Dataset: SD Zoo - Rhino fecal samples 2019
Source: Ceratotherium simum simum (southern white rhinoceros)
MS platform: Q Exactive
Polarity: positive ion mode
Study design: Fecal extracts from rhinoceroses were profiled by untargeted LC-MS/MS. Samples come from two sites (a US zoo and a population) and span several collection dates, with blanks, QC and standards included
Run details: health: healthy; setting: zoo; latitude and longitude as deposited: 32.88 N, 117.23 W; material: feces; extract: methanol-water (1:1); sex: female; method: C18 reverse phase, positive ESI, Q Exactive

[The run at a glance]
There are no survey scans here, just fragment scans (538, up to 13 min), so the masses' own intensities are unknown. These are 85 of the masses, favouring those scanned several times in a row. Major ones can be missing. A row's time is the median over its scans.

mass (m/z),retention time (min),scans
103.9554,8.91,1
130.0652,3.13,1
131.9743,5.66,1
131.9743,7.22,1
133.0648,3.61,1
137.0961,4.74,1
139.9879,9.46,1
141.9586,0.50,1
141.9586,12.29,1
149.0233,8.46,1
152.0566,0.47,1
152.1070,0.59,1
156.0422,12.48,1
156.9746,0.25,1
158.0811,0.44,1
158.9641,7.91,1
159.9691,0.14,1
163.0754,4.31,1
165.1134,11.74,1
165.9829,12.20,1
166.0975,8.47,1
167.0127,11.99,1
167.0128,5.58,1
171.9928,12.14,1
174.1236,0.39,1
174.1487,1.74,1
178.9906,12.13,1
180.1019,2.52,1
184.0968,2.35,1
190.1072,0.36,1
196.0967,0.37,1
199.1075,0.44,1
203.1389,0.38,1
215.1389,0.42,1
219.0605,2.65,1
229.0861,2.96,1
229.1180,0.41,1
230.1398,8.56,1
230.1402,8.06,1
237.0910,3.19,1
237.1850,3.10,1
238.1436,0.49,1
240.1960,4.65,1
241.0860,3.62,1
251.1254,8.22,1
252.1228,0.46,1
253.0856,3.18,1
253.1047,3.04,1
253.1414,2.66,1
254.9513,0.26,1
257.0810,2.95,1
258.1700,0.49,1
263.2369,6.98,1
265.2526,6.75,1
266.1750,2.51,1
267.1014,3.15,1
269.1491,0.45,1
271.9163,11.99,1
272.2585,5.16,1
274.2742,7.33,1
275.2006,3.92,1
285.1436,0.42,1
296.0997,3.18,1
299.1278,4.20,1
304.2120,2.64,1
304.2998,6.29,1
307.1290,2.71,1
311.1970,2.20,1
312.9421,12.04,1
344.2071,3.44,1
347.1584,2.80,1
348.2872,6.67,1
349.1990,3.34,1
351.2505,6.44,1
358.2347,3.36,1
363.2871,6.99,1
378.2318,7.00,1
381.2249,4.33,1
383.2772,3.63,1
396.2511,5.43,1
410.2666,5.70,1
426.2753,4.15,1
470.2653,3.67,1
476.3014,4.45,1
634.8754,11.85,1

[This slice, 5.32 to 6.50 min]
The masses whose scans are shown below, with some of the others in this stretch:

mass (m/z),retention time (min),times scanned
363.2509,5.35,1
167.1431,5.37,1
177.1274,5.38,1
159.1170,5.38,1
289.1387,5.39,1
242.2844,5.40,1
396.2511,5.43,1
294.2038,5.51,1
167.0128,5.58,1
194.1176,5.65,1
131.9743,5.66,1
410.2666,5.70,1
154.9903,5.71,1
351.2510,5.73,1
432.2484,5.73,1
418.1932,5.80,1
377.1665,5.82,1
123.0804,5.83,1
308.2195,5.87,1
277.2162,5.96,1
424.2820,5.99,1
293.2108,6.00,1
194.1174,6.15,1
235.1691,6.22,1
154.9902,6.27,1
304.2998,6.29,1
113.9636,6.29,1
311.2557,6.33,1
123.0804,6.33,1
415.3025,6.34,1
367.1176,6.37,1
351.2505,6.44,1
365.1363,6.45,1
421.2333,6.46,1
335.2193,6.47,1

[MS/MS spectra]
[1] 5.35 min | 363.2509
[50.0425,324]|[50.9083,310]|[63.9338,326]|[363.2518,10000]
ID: Tentative composition C20H36NaO4+. This scan alone may not settle the call.

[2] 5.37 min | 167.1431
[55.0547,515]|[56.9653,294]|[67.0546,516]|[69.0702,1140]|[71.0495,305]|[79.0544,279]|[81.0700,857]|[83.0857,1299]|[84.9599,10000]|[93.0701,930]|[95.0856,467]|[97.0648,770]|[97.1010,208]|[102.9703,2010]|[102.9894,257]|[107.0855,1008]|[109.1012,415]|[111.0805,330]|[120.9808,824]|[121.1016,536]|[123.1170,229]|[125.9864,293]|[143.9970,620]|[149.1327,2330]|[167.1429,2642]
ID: Ion formula C11H19O+; adduct and structure open. Some main peaks are unassigned, so the spectrum may be mixed.

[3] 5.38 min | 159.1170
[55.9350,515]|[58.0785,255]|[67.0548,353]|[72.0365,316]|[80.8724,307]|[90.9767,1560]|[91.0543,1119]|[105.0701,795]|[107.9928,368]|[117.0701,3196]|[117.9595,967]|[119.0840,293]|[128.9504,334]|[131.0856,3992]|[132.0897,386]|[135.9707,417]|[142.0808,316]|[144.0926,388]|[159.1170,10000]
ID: Ion formula C12H15+; adduct and structure open. This scan alone may not settle the call.
Peak assignments:
159.1170: C12H15+ precursor
131.0856: C10H11+ loss of C2H4
117.0701: C9H9+ loss of C3H6
105.0701: C8H9+ loss of C4H6
91.0543: C7H7+ loss of C5H8
67.0548: C5H7+ loss of C7H8

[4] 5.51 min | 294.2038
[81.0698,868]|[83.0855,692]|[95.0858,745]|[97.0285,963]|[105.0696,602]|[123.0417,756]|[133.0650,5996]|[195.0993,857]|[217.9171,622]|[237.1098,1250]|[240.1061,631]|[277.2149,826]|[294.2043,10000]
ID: Low-mass fragments fit 95.0858 C7H11+, 83.0855 C6H11+, 81.0698 C6H9+.

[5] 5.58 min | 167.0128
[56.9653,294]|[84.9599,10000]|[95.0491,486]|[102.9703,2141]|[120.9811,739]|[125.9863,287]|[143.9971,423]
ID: Likely inorganic or metal-containing ion.

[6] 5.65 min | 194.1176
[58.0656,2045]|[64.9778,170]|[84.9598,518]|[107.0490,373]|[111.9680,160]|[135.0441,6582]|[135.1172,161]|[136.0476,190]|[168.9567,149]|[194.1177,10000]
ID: [M]+ of C11H16NO2; best candidate, uncertain: (4-carboxyphenyl)methyl-trimethylazanium, C[N+](C)(C)Cc1ccc(C(=O)O)cc1.
Peak assignments:
194.1177: C11H16NO2+ precursor
135.0441: C8H7O2+ loss of C3H9N
107.0490: C7H7O+ loss of C4H9NO
58.0656: C3H8N+
Structure candidates for C11H16NO2 [M]+, most likely first:
(4-carboxyphenyl)methyl-trimethylazanium, C[N+](C)(C)Cc1ccc(C(=O)O)cc1: 0.58
(3-carboxyphenyl)methyl-trimethylazanium, C[N+](C)(C)Cc1cccc(C(=O)O)c1: 0.06
not listed: 0.36

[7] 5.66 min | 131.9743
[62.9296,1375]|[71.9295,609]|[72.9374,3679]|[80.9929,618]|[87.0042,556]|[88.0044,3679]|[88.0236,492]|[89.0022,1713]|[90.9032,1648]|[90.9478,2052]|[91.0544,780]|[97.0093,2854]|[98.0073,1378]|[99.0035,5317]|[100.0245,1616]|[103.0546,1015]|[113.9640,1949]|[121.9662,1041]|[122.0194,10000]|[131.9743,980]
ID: Likely inorganic or metal-containing ion.

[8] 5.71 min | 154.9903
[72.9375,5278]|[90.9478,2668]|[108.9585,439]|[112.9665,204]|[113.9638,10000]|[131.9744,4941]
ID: Likely inorganic or metal-containing ion.

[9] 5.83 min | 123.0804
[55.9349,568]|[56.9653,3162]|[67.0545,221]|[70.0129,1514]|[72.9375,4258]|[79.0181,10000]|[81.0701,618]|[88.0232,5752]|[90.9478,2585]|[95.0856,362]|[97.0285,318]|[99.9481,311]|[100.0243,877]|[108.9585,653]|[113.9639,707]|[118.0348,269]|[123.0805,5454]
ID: Likely formula C8H10O ([M+H]+, ion C8H11O+). Some main peaks are unassigned, so the spectrum may be mixed.

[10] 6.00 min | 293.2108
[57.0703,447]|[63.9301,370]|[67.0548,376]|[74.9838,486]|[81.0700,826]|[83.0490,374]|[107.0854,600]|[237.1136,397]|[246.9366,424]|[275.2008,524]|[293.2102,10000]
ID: Tentative composition C18H29O3+.
Peak assignments:
293.2102: C18H29O3+ precursor
275.2008: C18H27O2+ loss of H2O
107.0854: C8H11+
83.0490: C5H7O+
81.0700: C6H9+
67.0548: C5H7+
57.0703: C4H9+

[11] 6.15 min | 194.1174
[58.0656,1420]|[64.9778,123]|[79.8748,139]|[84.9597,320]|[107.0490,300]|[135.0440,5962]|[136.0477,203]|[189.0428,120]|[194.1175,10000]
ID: [M]+ of C11H16NO2; best candidate, uncertain: (4-carboxyphenyl)methyl-trimethylazanium, C[N+](C)(C)Cc1ccc(C(=O)O)cc1.
Peak assignments:
194.1175: C11H16NO2+ precursor
135.0440: C8H7O2+ loss of C3H9N
107.0490: C7H7O+ loss of C4H9NO
58.0656: C3H8N+
Structure candidates for C11H16NO2 [M]+, most likely first:
(4-carboxyphenyl)methyl-trimethylazanium, C[N+](C)(C)Cc1ccc(C(=O)O)cc1: 0.57
(3-carboxyphenyl)methyl-trimethylazanium, C[N+](C)(C)Cc1cccc(C(=O)O)c1: 0.06
not listed: 0.37

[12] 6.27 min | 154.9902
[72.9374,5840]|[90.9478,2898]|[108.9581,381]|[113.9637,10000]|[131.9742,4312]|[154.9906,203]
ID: Likely inorganic or metal-containing ion.

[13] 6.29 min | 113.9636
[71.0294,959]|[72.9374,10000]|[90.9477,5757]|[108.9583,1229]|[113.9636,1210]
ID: Reads as iron adduct ion (FeC2H4NO+).

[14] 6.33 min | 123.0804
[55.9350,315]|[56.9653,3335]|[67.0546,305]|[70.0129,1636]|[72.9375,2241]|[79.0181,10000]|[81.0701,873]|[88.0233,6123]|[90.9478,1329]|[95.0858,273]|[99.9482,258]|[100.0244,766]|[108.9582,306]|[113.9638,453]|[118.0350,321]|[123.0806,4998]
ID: Likely formula C8H10O ([M+H]+, ion C8H11O+).

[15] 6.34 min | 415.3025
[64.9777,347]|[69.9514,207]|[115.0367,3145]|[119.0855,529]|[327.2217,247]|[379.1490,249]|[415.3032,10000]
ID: Low-mass fragments fit 119.0855 C9H11+.

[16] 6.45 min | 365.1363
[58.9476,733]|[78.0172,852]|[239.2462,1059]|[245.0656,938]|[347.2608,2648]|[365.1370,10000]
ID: Tentative composition C20H22NaO5+. This scan alone may not settle the call.

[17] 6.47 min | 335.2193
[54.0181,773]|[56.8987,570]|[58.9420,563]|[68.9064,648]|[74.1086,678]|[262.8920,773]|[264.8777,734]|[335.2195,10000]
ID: Tentative composition C18H32NaO4+. This scan alone may not settle the call.

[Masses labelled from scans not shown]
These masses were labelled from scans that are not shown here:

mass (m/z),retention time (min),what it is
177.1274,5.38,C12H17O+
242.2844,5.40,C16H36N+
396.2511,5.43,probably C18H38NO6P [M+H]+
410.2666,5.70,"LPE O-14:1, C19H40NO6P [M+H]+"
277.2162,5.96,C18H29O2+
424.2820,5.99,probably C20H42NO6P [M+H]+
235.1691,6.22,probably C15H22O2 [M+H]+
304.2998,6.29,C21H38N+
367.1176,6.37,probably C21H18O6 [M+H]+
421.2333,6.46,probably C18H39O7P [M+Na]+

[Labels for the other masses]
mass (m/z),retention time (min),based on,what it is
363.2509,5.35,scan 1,tentatively C20H36NaO4+
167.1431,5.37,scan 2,probably C11H19O+ (the spectrum may be mixed)
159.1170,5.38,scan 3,probably C12H15+
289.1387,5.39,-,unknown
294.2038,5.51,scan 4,unknown
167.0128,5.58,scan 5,probably an inorganic or metal-containing ion
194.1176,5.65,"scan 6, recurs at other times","tentatively (4-carboxyphenyl)methyl-trimethylazanium, C11H16NO2 [M]+, usually a lab contaminant (perhaps background, or a peak's tail)"
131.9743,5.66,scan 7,probably an inorganic or metal-containing ion
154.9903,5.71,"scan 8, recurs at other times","probably an inorganic or metal-containing ion (perhaps background, or a peak's tail)"
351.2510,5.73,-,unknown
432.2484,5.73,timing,probably [M+Na]+ of the molecule that gives 410.2666 (LPE O-14:1)
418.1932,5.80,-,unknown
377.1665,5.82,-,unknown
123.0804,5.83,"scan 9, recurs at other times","probably C8H10O [M+H]+ (the spectrum may be mixed) (perhaps background, or a peak's tail)"
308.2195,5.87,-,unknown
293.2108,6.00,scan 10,tentatively C18H29O3+
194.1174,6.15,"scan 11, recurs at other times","tentatively (4-carboxyphenyl)methyl-trimethylazanium, C11H16NO2 [M]+, usually a lab contaminant (perhaps background, or a peak's tail)"
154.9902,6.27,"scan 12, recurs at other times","probably an inorganic or metal-containing ion (perhaps background, or a peak's tail)"
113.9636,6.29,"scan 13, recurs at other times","probably an iron adduct ion (perhaps background, or a peak's tail)"
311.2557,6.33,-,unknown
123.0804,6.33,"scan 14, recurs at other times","probably C8H10O [M+H]+ (perhaps background, or a peak's tail)"
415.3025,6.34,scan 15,unknown
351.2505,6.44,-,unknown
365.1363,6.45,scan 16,tentatively C20H22NaO5+
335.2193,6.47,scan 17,tentatively C18H32NaO4+

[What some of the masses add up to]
- At 5.70 min, 2 masses probably come from one molecule, LPE O-14:1 (C19H40NO6P): 410.2666 [M+H]+ and 432.2484 [M+Na]+.